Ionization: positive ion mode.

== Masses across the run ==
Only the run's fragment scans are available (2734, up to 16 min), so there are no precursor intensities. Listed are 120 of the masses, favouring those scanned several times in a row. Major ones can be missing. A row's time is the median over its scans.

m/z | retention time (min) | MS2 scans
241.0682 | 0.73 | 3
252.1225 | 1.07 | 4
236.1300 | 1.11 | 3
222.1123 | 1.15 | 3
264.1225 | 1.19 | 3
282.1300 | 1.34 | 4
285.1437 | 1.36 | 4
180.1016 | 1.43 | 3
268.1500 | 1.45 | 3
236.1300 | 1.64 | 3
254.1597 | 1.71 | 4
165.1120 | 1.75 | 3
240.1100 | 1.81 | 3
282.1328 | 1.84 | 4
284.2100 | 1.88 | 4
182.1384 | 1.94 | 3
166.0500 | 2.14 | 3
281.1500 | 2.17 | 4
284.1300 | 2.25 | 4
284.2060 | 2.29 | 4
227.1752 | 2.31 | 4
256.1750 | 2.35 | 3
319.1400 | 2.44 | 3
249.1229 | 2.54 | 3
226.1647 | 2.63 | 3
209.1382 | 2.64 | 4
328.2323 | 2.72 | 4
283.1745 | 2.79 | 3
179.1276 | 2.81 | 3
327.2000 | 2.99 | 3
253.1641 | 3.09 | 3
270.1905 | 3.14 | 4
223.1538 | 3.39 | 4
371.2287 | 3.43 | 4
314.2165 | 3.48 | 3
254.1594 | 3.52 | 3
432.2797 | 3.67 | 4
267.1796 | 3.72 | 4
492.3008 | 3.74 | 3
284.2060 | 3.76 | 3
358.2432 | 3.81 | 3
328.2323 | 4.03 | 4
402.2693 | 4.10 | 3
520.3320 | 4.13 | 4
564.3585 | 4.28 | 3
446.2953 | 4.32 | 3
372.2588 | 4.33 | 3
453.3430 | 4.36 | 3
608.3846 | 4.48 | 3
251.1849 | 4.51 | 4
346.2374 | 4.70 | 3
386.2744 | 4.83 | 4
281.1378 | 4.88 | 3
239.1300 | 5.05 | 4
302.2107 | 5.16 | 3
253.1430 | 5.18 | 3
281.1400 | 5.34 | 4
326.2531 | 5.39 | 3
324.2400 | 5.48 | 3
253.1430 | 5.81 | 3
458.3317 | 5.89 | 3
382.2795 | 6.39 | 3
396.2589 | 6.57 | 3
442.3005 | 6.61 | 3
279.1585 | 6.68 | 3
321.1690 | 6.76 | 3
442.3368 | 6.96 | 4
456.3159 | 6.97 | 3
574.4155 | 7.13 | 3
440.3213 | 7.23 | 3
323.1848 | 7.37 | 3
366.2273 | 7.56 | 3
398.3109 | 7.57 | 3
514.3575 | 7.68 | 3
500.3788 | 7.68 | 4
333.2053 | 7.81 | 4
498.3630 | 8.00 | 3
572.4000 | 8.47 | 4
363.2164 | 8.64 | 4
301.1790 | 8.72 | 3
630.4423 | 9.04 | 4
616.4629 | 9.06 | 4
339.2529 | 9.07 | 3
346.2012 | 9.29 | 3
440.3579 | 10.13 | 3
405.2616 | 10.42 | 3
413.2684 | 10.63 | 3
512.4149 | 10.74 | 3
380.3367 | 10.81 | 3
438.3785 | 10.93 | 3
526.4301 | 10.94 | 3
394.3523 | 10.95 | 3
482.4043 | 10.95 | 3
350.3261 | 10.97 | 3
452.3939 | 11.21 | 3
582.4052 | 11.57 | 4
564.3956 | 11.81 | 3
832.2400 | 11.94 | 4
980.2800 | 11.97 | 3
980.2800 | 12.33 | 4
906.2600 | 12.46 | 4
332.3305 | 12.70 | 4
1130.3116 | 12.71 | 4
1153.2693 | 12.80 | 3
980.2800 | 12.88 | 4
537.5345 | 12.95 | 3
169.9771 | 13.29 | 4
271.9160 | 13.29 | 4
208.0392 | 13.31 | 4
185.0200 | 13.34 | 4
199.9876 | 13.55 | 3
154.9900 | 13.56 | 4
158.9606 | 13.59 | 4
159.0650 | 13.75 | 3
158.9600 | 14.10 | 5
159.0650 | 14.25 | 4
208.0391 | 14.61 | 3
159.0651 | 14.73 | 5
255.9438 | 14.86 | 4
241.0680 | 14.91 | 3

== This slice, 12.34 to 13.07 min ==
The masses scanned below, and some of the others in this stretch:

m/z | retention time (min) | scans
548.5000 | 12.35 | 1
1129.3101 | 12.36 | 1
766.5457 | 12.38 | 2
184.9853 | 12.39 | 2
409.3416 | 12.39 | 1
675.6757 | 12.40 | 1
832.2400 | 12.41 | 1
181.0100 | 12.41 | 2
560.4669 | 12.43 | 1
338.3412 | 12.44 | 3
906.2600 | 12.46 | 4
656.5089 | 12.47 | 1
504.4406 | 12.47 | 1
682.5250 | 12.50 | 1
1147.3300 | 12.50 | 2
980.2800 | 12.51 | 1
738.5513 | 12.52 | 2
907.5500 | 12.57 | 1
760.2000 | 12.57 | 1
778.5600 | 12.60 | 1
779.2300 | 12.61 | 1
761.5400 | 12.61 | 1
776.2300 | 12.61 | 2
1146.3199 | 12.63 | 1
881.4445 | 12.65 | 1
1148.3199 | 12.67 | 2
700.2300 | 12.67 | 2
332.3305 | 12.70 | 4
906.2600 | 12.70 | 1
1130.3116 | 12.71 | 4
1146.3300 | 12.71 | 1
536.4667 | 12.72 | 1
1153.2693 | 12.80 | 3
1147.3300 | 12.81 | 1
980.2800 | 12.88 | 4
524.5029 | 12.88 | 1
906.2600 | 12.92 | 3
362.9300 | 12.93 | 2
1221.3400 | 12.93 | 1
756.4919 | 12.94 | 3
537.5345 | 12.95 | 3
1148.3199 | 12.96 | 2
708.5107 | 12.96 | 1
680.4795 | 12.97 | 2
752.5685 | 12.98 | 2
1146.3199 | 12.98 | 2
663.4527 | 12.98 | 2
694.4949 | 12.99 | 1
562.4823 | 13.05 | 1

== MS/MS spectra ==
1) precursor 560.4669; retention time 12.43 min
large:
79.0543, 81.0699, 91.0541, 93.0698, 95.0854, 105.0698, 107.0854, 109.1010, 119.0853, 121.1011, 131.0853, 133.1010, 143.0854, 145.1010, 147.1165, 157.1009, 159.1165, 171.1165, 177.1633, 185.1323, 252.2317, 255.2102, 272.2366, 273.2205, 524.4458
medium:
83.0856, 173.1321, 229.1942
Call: Tentative composition C35H62NO4+. (p = 0.79).
Peak assignments:
  m/z 79.0543 C6H7+
  m/z 81.0699 C6H9+
  m/z 83.0856 C6H11+
  m/z 91.0541 C7H7+
  m/z 93.0698 C7H9+
  m/z 95.0854 C7H11+
  m/z 105.0698 C8H9+
  m/z 107.0854 C8H11+
  m/z 109.1010 C8H13+
  m/z 119.0853 C9H11+
  m/z 131.0853 C10H11+
  m/z 143.0854 C11H11+
  m/z 157.1009 C12H13+
  m/z 171.1165 C13H15+
  m/z 173.1321 C13H17+
  m/z 177.1633 C13H21+
  m/z 185.1323 C14H17+
  m/z 229.1942 C17H25+
  m/z 252.2317 C16H30NO+
  m/z 255.2102 C19H27+
  m/z 272.2366 C19H30N+
  m/z 273.2205 C19H29O+
  m/z 524.4458 C35H58NO2+ loss of 2 H2O

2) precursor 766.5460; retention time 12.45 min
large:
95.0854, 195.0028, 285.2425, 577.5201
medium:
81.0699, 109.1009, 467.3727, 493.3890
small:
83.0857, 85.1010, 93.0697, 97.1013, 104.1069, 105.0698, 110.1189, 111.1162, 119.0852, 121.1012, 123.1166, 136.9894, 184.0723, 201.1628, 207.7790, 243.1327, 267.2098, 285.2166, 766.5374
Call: Tentative composition C43H76NO10+. (p = 0.75).
Peak assignments:
  m/z 81.0699 C6H9+
  m/z 83.0857 C6H11+
  m/z 85.1010 C6H13+
  m/z 93.0697 C7H9+
  m/z 95.0854 C7H11+
  m/z 97.1013 C7H13+
  m/z 105.0698 C8H9+
  m/z 109.1009 C8H13+
  m/z 111.1162 C8H15+
  m/z 119.0852 C9H11+
  m/z 123.1166 C9H15+
  m/z 201.1628 C15H21+
  m/z 267.2098 C20H27+
  m/z 285.2425 C17H33O3+
  m/z 467.3727 C28H51O5+
  m/z 493.3890 C30H53O5+
  m/z 766.5374 precursor

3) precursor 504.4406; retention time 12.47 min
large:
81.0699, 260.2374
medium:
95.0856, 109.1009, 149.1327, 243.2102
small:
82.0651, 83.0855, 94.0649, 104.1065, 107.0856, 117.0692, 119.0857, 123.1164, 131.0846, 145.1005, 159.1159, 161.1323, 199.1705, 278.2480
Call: Tentative composition C32H58NO3+. (p = 0.82).
Peak assignments:
  m/z 81.0699 C6H9+
  m/z 82.0651 C5H8N+
  m/z 83.0855 C6H11+
  m/z 94.0649 C6H8N+
  m/z 95.0856 C7H11+
  m/z 104.1065 C5H14NO+
  m/z 107.0856 C8H11+
  m/z 109.1009 C8H13+
  m/z 117.0692 C9H9+
  m/z 119.0857 C9H11+
  m/z 123.1164 C9H15+
  m/z 131.0846 C10H11+
  m/z 149.1327 C11H17+
  m/z 161.1323 C12H17+
  m/z 243.2102 C18H27+
  m/z 260.2374 C18H30N+
  m/z 278.2480 C18H32NO+

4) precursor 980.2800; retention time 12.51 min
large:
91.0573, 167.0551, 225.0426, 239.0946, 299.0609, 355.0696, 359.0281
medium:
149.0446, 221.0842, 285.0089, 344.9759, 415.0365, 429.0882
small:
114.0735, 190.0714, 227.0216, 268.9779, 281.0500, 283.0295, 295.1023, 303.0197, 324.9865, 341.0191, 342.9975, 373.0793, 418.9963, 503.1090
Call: Reads as siloxane background ion. (p = 0.95)

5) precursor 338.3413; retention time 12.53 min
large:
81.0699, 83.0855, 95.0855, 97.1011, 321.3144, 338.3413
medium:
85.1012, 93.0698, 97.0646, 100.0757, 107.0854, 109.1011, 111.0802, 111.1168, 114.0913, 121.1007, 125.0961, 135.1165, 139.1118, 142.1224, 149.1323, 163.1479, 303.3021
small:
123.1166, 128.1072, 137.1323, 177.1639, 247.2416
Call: Ion C22H44NO+, likely [M+H]+ of C22H43NO; structure open. (p = 0.97). Likely class: Fatty Acyls.
Peak assignments:
  m/z 81.0699 C6H9+
  m/z 83.0855 C6H11+
  m/z 85.1012 C6H13+
  m/z 93.0698 C7H9+
  m/z 95.0855 C7H11+
  m/z 97.0646 C6H9O+
  m/z 97.1011 C7H13+
  m/z 100.0757 C5H10NO+
  m/z 107.0854 C8H11+
  m/z 109.1011 C8H13+
  m/z 111.0802 C7H11O+
  m/z 111.1168 C8H15+
  m/z 114.0913 C6H12NO+
  m/z 123.1166 C9H15+
  m/z 125.0961 C8H13O+
  m/z 128.1072 C7H14NO+
  m/z 135.1165 C10H15+
  m/z 137.1323 C10H17+
  m/z 139.1118 C9H15O+
  m/z 142.1224 C8H16NO+
  m/z 149.1323 C11H17+
  m/z 163.1479 C12H19+
  m/z 177.1639 C13H21+
  m/z 321.3144 C22H41O+ loss of NH3
  m/z 338.3413 precursor

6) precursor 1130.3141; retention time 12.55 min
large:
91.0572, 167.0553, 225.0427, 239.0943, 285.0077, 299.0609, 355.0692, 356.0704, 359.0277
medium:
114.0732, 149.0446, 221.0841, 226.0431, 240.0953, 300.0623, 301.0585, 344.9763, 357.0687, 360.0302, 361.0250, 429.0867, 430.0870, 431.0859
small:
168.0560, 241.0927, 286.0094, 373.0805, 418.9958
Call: Reads as siloxane background ion. (p = 0.95)

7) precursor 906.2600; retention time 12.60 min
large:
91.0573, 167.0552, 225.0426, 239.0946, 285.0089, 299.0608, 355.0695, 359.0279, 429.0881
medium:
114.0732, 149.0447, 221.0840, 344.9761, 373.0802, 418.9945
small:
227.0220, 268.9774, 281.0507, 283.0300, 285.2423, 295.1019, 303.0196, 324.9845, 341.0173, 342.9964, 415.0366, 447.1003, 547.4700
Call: Reads as siloxane background ion. (p = 0.95)

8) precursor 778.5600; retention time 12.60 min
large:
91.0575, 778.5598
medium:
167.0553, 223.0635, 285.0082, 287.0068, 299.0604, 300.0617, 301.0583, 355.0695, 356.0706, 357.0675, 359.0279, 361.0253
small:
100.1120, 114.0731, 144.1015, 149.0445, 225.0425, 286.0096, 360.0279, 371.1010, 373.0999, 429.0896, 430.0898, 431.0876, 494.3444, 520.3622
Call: Lipid: DGTS 38:9 (C48H75NO7, [M+H]+). Sum composition; the individual chains are not resolved.
Peak assignments:
  m/z 100.1120 C6H14N+
  m/z 144.1015 C7H14NO2+
  m/z 149.0445 C5H9O5+
  m/z 167.0553 C5H11O6+
  m/z 225.0425 C13H7NO3+•
  m/z 301.0583 C15H11NO6+•
  m/z 494.3444 C28H48NO6+
  m/z 520.3622 C30H50NO6+
  m/z 778.5598 precursor

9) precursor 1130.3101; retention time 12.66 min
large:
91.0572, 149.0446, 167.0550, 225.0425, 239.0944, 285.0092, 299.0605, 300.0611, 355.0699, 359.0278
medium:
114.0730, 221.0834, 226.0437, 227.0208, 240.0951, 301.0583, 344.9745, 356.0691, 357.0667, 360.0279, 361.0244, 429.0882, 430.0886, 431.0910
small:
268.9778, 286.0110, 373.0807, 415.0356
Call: Reads as siloxane background ion. (p = 0.95)

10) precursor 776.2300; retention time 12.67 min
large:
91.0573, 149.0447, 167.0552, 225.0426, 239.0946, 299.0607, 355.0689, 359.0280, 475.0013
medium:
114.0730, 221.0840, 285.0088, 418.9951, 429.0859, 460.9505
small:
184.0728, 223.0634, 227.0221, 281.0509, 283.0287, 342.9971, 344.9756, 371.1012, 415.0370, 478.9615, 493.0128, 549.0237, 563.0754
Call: Reads as siloxane background ion. (p = 0.95)

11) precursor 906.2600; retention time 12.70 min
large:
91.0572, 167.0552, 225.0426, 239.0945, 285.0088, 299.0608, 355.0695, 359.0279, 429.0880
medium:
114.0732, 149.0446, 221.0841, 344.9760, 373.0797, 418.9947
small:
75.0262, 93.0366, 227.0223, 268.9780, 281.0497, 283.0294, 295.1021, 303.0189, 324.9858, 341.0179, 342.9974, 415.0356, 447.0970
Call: Reads as siloxane background ion. (p = 0.95)

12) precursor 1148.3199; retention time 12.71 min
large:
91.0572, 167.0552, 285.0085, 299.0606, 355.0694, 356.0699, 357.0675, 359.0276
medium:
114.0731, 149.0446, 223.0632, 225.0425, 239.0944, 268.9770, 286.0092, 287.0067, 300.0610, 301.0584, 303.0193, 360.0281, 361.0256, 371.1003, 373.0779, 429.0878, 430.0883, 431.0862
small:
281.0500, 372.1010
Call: Reads as siloxane background ion. (p = 0.95)

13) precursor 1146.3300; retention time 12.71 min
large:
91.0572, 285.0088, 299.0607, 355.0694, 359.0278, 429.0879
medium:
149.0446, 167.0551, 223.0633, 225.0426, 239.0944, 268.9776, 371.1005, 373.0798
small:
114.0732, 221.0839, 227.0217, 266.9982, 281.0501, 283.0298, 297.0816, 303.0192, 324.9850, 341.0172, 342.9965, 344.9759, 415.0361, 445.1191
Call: Reads as siloxane background ion. (p = 0.95)

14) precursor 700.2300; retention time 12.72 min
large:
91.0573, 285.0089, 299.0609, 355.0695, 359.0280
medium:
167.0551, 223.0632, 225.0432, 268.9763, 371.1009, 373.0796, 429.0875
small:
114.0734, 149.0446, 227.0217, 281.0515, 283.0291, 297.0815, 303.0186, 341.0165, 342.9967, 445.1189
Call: Reads as siloxane background ion. (p = 0.95)

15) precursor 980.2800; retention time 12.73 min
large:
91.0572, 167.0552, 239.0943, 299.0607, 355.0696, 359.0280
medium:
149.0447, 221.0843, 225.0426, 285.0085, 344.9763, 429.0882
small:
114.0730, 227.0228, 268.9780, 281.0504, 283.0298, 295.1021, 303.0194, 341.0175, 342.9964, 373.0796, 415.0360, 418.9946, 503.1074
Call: Reads as siloxane background ion. (p = 0.95)

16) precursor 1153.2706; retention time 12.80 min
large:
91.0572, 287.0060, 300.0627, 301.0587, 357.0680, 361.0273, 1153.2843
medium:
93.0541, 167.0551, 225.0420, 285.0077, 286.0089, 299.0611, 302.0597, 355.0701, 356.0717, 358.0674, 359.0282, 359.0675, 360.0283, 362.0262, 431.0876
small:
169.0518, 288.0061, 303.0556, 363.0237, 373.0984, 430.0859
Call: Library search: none. No confident formula. Small ions: 93.0541 C3H9O3+.

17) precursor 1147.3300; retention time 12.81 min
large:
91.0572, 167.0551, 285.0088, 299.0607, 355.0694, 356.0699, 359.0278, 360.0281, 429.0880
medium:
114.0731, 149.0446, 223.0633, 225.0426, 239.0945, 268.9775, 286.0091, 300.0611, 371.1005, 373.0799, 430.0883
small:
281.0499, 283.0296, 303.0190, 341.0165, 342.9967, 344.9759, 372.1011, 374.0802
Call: Reads as siloxane background ion. (p = 0.95)

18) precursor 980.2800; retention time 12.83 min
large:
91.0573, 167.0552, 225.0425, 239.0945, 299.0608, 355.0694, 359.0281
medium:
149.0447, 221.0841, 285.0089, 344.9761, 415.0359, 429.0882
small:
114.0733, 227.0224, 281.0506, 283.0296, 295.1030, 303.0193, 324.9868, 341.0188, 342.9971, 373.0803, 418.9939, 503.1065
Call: Reads as siloxane background ion. (p = 0.95)

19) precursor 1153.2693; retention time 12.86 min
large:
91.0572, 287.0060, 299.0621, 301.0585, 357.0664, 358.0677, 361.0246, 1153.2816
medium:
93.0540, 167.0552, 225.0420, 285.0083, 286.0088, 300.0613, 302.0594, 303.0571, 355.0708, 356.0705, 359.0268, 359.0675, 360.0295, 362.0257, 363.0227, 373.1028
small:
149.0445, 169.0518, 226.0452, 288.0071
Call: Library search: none. No confident formula. Small ions: 93.0540 C3H9O3+.

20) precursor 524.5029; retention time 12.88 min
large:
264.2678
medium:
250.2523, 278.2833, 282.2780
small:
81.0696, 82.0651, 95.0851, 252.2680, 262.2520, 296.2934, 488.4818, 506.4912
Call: Lipid: Cer 18:1;O2/15:0 (C33H65NO3, [M+H]+). Double-bond positions are not determined.
Peak assignments:
  m/z 82.0651 C5H8N+
  m/z 250.2523 C17H32N+
  m/z 252.2680 C17H34N+
  m/z 264.2678 C18H34N+
  m/z 278.2833 C19H36N+
  m/z 282.2780 C18H36NO+
  m/z 506.4912 C33H64NO2+ loss of H2O

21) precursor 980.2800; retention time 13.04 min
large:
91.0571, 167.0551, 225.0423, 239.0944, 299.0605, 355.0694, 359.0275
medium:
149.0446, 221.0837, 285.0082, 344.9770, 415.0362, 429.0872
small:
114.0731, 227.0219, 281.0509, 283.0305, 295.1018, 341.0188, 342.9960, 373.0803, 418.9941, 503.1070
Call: Reads as siloxane background ion. (p = 0.95)

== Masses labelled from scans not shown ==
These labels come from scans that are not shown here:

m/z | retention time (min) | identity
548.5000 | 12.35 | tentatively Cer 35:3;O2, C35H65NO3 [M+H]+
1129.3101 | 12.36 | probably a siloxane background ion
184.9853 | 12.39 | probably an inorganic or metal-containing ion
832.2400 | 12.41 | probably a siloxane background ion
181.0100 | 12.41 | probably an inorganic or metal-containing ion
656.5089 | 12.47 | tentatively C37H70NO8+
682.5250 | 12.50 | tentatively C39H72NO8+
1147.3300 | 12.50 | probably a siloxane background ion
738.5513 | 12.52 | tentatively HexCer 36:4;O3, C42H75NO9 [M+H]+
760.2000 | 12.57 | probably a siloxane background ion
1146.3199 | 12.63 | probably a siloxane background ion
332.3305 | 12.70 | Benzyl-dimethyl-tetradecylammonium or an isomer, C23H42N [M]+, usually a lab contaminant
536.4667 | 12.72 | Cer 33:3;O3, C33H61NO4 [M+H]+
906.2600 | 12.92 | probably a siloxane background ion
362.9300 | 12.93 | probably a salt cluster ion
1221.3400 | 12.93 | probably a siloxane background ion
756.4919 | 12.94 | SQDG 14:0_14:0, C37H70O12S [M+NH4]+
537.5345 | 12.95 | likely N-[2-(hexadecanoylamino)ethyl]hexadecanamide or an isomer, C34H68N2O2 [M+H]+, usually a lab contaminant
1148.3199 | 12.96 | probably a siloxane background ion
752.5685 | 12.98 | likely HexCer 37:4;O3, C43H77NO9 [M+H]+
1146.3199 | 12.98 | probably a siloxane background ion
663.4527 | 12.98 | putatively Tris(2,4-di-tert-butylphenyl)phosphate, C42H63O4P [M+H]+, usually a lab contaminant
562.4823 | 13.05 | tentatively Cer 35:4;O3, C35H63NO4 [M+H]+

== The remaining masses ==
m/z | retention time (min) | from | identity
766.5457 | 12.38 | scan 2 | tentatively C43H76NO10+
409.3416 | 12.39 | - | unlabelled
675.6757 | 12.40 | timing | probably [2M+H]+ of the molecule that gives 338.3412 (C22H43NO)
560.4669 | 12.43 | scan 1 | tentatively C35H62NO4+
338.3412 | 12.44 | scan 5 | probably C22H43NO [M+H]+
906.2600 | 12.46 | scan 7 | probably a siloxane background ion
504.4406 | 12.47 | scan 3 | tentatively C32H58NO3+
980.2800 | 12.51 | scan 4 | probably a siloxane background ion
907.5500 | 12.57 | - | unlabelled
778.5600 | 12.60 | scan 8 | DGTS 38:9, C48H75NO7 [M+H]+
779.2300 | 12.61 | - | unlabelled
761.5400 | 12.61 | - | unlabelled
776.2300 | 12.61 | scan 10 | probably a siloxane background ion
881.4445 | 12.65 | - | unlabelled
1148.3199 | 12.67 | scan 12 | probably a siloxane background ion
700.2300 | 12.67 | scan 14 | probably a siloxane background ion
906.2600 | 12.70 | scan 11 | probably a siloxane background ion
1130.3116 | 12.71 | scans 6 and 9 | probably a siloxane background ion
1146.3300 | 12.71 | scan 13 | probably a siloxane background ion
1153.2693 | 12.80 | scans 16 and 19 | unlabelled
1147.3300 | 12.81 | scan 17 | probably a siloxane background ion
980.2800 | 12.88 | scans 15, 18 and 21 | probably a siloxane background ion
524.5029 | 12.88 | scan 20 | Cer 18:1;O2/15:0, C33H65NO3 [M+H]+
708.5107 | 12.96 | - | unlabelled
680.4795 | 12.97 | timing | probably [M+NH4]+ of the molecule that gives 663.4527 (putatively Tris(2,4-di-tert-butylphenyl)phosphate), usually a lab contaminant
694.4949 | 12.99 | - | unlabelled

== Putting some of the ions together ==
- At 12.44 min, 2 masses probably come from one molecule, C22H43NO: 338.3412 [M+H]+ and 675.6757 [2M+H]+.
- At 12.98 min, 2 masses probably come from one molecule, putatively Tris(2,4-di-tert-butylphenyl)phosphate (C42H63O4P), usually a lab contaminant: 663.4527 [M+H]+ and 680.4795 [M+NH4]+.